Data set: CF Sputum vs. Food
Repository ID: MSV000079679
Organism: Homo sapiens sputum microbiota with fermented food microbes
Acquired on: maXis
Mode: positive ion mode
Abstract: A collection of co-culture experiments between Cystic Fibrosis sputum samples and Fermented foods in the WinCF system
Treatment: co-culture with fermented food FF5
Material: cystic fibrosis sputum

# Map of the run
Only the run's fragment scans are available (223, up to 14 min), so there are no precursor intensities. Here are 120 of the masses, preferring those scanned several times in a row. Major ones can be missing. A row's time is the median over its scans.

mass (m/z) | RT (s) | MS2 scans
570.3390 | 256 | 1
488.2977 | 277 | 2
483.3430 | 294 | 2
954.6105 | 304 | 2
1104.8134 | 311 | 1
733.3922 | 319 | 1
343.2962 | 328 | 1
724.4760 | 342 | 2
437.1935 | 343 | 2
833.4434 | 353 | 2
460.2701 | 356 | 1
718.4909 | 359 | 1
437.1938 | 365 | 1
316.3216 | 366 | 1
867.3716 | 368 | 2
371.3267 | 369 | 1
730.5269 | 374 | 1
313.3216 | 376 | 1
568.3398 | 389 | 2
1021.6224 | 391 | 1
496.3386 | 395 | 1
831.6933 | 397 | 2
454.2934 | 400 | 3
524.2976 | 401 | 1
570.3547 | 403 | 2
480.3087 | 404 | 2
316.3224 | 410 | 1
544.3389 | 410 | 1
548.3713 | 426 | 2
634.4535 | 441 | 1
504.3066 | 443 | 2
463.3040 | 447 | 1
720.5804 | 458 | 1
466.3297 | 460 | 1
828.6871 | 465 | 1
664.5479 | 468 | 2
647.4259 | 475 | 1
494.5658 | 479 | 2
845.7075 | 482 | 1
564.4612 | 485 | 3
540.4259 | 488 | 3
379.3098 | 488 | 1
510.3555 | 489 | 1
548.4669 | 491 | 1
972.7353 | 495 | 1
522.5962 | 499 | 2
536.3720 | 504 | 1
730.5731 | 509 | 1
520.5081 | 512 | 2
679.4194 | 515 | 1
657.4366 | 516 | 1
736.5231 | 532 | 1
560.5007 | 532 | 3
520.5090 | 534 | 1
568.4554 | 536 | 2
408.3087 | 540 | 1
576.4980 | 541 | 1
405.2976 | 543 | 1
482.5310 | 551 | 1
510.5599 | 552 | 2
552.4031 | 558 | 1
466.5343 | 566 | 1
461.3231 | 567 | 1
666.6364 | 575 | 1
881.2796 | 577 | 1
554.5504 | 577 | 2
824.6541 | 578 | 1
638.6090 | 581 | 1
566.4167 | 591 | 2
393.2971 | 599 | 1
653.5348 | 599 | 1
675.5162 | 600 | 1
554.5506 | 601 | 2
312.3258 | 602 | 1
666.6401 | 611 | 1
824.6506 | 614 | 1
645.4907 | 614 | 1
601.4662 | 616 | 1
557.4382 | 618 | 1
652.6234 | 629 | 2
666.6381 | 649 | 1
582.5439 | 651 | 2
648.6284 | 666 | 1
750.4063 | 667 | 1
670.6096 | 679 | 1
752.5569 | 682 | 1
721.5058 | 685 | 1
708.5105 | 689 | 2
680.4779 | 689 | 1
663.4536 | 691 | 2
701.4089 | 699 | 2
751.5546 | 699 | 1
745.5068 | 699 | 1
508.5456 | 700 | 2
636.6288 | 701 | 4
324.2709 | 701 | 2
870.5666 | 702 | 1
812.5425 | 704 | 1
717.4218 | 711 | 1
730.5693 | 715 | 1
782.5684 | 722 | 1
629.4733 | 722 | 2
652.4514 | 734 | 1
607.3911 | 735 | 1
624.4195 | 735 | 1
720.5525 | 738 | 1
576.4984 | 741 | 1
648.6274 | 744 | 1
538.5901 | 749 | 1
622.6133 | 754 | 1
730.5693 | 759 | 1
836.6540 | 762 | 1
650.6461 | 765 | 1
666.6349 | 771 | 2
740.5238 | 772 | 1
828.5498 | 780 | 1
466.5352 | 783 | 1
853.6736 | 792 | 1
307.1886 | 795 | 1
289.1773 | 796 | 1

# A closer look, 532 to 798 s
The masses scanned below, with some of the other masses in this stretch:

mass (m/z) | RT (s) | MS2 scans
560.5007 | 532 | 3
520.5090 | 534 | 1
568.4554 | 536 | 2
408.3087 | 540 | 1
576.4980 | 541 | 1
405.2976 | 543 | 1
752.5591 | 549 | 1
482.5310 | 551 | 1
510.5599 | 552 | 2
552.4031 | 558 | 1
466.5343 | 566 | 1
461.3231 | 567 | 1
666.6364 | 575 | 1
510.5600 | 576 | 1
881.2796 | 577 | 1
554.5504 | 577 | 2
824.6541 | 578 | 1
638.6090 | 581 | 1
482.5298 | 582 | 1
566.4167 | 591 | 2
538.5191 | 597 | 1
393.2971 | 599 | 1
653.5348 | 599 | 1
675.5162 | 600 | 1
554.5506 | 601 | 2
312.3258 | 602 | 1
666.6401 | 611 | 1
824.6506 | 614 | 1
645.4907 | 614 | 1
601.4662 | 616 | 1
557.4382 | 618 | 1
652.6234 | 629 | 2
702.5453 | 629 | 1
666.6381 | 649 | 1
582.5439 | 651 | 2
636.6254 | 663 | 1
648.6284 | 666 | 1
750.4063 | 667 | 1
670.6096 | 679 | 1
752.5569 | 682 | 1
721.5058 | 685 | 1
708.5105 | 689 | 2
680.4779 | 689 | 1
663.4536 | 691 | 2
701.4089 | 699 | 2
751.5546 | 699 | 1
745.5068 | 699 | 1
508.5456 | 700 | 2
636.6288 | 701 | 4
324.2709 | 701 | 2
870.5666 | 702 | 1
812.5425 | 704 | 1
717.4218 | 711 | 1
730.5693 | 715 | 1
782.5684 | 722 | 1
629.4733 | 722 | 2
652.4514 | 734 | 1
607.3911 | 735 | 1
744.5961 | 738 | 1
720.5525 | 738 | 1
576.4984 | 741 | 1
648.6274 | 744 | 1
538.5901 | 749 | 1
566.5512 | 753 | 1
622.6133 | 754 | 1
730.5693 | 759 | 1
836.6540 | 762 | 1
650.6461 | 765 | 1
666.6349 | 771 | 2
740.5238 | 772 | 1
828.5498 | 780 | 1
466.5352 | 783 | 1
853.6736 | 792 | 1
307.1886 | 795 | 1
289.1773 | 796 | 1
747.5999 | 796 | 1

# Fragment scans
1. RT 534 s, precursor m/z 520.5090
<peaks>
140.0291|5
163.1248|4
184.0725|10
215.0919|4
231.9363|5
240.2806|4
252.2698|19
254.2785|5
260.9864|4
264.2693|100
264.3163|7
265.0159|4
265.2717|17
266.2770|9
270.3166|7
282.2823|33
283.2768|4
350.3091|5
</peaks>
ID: Lipid: Cer 18:1;O2/16:0 (C34H67NO3, [M+H-H2O]+).
Assigned peaks:
  252.2698: C17H34N+
  270.3166: C18H40N+

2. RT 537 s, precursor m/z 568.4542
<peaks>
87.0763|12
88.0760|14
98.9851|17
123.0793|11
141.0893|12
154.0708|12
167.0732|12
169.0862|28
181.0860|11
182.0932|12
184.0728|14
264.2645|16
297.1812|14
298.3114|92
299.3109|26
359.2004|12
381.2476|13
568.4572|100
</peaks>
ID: Best ion formula, uncertain: C33H62NO6+. This scan alone may not settle the call.

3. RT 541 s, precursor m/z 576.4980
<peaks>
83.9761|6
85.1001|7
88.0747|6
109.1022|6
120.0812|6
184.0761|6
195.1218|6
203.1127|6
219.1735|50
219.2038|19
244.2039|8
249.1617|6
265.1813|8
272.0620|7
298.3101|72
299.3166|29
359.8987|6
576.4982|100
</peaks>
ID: Best ion formula, uncertain: C36H66NO4+.

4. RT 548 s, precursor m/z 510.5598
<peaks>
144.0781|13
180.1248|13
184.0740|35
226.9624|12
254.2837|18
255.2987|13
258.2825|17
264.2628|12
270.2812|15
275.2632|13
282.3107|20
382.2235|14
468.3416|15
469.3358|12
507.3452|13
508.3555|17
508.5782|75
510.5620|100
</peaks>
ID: No annotation.

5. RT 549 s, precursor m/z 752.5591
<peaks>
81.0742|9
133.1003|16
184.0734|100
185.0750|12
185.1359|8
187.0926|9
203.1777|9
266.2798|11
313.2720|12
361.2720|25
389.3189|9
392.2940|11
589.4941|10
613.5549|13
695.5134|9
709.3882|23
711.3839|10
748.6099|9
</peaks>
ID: Best ion formula, uncertain: C43H79NO7P+.
Assigned peaks:
  389.3189: C22H46O3P+
  589.4941: C34H70O5P+
  613.5549: C41H73O3+

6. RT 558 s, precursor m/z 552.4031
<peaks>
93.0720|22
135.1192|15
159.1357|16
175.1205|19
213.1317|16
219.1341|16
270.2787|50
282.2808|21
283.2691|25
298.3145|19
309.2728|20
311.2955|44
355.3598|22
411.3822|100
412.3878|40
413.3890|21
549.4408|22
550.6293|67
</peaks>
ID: Fragments are those of a lysophosphatidylethanolamine. Mass fits LPE 23:0, C28H58NO7P, as [M+H]+.
Assigned peaks:
  270.2787: C17H36NO+
  282.2808: C18H36NO+
  311.2955: C20H39O2+
  411.3822: C26H51O3+

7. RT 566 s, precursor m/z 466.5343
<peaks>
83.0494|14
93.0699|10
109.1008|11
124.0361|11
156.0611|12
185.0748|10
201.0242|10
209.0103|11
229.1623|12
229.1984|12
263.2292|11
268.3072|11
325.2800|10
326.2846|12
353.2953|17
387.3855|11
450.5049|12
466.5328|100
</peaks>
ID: Best ion formula, uncertain: C32H68N+. Much of the strong signal is not assigned to this ion.

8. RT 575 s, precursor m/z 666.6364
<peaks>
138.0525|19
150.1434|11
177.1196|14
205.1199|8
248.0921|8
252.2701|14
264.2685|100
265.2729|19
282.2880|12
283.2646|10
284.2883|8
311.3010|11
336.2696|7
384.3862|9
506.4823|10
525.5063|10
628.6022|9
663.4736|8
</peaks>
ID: A weak lead: Cer 42:1;O3, C42H83NO4, [M+H]+.
Assigned peaks:
  252.2701: C17H34N+
  283.2646: C18H35O2+

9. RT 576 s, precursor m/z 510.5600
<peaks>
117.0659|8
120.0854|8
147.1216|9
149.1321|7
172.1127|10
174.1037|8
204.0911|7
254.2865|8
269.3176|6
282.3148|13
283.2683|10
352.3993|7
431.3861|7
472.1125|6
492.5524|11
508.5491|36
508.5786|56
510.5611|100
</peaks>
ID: Best ion formula, uncertain: C34H72NO+. This scan alone may not settle the call.

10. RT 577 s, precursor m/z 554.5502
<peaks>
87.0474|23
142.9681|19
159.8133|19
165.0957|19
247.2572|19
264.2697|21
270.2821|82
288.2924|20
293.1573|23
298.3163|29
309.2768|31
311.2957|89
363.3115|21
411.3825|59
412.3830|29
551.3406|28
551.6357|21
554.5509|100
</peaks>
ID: Best ion formula, uncertain: C35H72NO3+. Much of the strong signal is not assigned to this ion.

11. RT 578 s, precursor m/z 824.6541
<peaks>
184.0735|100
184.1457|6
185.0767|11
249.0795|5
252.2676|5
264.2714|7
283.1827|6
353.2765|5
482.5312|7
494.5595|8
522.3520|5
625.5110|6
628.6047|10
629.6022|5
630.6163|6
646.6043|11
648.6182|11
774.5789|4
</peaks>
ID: Ion C48H91NO7P+, likely [M+H]+ of C48H90NO7P; structure open. Likely class: Glycerophospholipids.
Assigned peaks:
  482.5312: C32H68NO+
  628.6047: C42H78NO2+
  630.6163: C42H80NO2+
  648.6182: C46H80O+•

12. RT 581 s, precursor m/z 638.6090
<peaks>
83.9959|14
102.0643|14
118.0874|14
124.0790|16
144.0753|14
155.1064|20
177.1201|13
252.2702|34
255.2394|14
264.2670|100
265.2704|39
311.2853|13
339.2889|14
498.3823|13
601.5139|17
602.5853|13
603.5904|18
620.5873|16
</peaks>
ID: Best ion formula, uncertain: C40H80NO4+. Much of the strong signal is not assigned to this ion.

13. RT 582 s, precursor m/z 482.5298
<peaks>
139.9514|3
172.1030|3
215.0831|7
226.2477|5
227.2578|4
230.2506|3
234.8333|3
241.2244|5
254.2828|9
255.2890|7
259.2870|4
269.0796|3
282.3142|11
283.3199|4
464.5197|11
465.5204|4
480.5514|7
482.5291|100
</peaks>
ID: Best ion formula, uncertain: C32H68NO+. This scan alone may not settle the call.

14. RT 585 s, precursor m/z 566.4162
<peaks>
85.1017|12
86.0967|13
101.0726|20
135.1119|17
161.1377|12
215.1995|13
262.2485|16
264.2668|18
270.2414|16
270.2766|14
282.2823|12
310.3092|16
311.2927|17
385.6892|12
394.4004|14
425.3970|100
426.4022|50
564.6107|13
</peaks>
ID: Best ion formula, uncertain: C31H56N3O6+.

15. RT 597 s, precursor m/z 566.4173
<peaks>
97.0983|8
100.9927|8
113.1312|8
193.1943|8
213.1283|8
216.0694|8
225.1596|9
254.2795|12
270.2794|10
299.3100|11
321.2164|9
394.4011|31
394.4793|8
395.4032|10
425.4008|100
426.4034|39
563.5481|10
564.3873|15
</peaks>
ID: lysophosphatidylethanolamine; LPE 24:0; C29H60NO7P; [M+H]+. Branching and the place of the chain on the backbone are not determined.
Assigned peaks:
  213.1283: C15H17O+
  270.2794: C17H36NO+
  425.4008: C27H53O3+

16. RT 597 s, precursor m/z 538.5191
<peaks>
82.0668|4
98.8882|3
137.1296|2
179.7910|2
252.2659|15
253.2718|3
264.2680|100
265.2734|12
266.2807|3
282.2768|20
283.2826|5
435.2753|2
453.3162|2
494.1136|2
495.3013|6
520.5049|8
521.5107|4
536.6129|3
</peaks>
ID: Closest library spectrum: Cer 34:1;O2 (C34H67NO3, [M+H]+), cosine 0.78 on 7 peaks; too weak to name it. Formula candidates: C34H68NO3+ 0.41.

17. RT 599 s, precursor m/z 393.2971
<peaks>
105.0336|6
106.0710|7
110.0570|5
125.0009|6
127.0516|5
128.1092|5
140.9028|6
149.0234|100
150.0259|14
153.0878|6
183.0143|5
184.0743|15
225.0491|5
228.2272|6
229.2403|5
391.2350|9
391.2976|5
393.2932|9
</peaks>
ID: Best ion formula, uncertain: C22H42NaO4+.

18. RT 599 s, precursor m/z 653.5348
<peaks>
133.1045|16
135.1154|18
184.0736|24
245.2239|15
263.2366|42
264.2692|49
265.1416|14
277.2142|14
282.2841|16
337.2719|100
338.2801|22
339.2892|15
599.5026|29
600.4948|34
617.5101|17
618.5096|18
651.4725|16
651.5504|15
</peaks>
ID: Best ion formula, uncertain: C39H73O7+. This scan alone may not settle the call.

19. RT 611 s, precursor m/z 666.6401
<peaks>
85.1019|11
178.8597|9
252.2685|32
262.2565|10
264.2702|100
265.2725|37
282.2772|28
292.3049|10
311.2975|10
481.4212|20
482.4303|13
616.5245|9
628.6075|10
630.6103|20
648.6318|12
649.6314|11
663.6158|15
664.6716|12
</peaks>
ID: Likely the lipid Cer 42:1;O3 (C42H83NO4, [M+H]+).

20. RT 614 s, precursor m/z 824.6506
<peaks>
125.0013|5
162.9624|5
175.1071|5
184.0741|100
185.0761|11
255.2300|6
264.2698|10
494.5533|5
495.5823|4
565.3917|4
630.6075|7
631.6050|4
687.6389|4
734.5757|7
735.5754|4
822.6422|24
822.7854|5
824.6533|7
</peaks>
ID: Level 3: PC O-40:4 | C48H90NO7P | [M+H]+.
Assigned peaks:
  631.6050: C42H79O3+
  824.6533: C48H91NO7P+ precursor

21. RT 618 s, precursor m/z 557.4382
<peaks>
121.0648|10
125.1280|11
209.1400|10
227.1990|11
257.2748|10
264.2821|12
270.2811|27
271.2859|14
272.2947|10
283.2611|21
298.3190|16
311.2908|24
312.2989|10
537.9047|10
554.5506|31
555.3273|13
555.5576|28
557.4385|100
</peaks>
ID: No annotation.

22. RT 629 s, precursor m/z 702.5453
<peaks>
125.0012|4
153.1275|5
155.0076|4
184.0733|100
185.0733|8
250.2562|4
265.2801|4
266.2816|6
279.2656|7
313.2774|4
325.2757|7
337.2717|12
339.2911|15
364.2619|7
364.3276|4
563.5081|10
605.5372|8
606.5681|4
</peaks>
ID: Best ion formula, uncertain: C39H77NO7P+.
Assigned peaks:
  153.1275: C10H17O+
  325.2757: C20H37O3+
  339.2911: C21H39O3+
  364.2619: C18H39NO4P+

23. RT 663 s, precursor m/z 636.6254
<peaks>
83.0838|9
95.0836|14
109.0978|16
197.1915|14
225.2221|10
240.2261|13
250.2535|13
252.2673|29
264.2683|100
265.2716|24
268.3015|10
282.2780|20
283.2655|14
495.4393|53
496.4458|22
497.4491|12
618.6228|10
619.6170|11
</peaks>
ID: The fragments point to ceramide: Cer 18:1;O2/23:0, C41H81NO3, [M+H]+. Double-bond positions are not determined.
Assigned peaks:
  225.2221: C15H29O+
  250.2535: C17H32N+
  268.3015: C18H38N+

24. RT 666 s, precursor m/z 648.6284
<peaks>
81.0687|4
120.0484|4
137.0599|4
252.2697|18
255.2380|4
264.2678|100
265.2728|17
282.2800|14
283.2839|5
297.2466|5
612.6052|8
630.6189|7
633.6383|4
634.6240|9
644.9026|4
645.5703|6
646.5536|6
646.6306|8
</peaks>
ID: The fragments point to ceramide: Cer 18:1;O2/24:1, C42H81NO3, [M+H]+. Double-bond positions are not determined.
Assigned peaks:
  137.0599: C8H9O2+
  252.2697: C17H34N+
  282.2800: C18H36NO+
  630.6189: C42H80NO2+

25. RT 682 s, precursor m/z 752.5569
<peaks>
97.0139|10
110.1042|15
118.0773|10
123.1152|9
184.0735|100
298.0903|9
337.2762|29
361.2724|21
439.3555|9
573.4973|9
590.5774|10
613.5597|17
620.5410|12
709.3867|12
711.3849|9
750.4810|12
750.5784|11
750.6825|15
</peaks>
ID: Best ion formula, uncertain: C43H79NO7P+.

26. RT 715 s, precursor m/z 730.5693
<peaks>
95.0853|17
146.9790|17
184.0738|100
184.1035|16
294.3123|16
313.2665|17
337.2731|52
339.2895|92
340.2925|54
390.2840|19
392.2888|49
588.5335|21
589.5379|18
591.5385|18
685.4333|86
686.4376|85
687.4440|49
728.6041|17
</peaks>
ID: Low-mass fragments fit 95.0853 C7H11+.

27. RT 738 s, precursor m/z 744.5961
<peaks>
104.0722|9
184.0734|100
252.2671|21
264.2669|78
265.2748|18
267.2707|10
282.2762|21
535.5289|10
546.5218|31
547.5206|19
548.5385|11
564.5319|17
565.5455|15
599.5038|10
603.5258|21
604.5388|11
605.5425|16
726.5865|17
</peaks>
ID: Precursor loses H2O to 726.5865, C6H12O6 to 564.5319.

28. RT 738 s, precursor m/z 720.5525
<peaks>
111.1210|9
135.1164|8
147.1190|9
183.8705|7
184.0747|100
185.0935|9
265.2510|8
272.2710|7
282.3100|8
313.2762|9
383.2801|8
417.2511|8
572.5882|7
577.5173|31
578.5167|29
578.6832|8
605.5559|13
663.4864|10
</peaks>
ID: Best ion formula, uncertain: C39H79NO8P+.

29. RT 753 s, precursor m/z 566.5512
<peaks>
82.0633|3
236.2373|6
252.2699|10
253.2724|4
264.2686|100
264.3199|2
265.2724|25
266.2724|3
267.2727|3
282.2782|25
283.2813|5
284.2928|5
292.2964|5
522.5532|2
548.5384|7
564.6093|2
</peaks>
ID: Lipid: Cer 18:1;O2/18:0 (C36H71NO3, [M+H]+).
Assigned peaks:
  236.2373: C16H30N+
  252.2699: C17H34N+
  282.2782: C18H36NO+
  548.5384: C36H70NO2+

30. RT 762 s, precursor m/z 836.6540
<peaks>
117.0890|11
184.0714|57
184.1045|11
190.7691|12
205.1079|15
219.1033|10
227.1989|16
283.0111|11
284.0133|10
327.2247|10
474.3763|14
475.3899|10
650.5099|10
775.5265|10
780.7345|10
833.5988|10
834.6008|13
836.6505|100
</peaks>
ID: Best ion formula, uncertain: C49H91NO7P+.

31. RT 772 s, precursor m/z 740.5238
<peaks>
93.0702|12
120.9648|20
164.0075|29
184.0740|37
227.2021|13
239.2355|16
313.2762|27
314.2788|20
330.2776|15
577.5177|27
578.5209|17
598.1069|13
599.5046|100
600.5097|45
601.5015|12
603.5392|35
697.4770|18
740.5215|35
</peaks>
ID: The ion is C41H75NO8P+. Likely class: Glycerophospholipids.
Assigned peaks:
  93.0702: C7H9+
  313.2762: C22H35N+•
  577.5177: C37H69O4+
  599.5046: C39H67O4+
  740.5215: C41H75NO8P+ precursor

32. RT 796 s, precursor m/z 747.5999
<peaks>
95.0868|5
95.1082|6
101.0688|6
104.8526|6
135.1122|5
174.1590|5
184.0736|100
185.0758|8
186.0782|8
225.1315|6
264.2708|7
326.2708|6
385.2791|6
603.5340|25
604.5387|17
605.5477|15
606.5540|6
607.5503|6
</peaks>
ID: Likely the lipid SM 36:1;O3 (C41H83N2O7P, [M+H]+).
Assigned peaks:
  135.1122: C5H15N2O2+
  326.2708: C19H36NO3+

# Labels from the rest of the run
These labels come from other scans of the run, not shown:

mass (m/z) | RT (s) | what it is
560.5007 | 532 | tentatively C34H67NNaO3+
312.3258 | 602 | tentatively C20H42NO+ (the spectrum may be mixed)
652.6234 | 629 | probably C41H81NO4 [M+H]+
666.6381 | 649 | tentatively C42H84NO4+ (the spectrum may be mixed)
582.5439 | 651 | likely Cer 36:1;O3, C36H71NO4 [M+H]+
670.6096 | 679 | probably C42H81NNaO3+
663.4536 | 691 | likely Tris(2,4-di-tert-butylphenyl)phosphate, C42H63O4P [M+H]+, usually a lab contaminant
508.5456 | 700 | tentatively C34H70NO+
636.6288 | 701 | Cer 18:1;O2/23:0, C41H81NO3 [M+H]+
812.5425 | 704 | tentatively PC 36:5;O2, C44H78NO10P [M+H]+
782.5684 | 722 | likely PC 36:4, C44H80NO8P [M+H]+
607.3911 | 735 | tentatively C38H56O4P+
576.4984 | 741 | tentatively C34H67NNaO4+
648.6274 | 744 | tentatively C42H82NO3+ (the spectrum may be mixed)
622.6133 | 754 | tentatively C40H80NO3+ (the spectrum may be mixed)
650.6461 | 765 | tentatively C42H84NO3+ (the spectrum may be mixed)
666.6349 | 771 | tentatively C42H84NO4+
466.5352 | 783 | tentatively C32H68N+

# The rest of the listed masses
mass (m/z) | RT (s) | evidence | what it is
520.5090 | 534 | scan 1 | Cer 18:1;O2/16:0, C34H67NO3 [M+H-H2O]+
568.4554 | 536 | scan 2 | tentatively C33H62NO6+
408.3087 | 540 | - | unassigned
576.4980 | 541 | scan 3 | tentatively C36H66NO4+
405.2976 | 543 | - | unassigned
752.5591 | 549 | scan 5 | tentatively C43H79NO7P+
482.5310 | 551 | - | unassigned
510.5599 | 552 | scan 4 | unassigned
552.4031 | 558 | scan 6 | LPE 23:0, C28H58NO7P [M+H]+
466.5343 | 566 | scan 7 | tentatively C32H68N+ (the spectrum may be mixed)
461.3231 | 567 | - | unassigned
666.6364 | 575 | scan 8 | tentatively Cer 42:1;O3, C42H83NO4 [M+H]+
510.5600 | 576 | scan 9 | tentatively C34H72NO+
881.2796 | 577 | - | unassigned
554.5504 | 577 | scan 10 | tentatively C35H72NO3+ (the spectrum may be mixed)
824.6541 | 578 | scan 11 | probably C48H90NO7P [M+H]+
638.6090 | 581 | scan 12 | tentatively C40H80NO4+ (the spectrum may be mixed)
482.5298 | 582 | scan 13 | tentatively C32H68NO+
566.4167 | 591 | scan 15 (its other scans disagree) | LPE 24:0, C29H60NO7P [M+H]+
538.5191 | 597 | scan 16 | unassigned
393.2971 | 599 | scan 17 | tentatively C22H42NaO4+
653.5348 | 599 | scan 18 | tentatively C39H73O7+
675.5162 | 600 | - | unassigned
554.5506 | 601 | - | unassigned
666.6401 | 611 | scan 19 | likely Cer 42:1;O3, C42H83NO4 [M+H]+
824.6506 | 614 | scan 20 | PC O-40:4, C48H90NO7P [M+H]+
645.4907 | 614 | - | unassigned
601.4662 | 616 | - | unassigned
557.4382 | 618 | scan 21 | unassigned
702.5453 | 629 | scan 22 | tentatively C39H77NO7P+
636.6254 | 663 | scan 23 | Cer 18:1;O2/23:0, C41H81NO3 [M+H]+
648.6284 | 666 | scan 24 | Cer 18:1;O2/24:1, C42H81NO3 [M+H]+
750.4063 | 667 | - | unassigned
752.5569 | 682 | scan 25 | tentatively C43H79NO7P+
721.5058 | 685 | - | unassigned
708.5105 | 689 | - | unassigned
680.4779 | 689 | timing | probably [M+NH4]+ of the molecule that gives 663.4536 (likely Tris(2,4-di-tert-butylphenyl)phosphate), usually a lab contaminant
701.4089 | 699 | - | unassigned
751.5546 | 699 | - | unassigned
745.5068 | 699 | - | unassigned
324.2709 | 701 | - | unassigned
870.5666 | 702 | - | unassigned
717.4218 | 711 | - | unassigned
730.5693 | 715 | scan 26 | unassigned
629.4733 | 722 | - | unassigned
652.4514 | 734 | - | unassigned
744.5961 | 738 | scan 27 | unassigned
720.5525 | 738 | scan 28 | tentatively C39H79NO8P+
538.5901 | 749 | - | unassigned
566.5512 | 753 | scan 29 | Cer 18:1;O2/18:0, C36H71NO3 [M+H]+
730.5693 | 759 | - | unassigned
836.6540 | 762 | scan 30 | tentatively C49H91NO7P+
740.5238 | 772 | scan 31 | C41H75NO8P+
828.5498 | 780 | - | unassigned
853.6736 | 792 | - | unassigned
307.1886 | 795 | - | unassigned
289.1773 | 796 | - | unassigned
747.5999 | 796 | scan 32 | likely SM 36:1;O3, C41H83N2O7P [M+H]+

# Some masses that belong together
- At 691 s, 2 masses probably come from one molecule, likely Tris(2,4-di-tert-butylphenyl)phosphate (C42H63O4P), usually a lab contaminant: 663.4536 [M+H]+ and 680.4779 [M+NH4]+.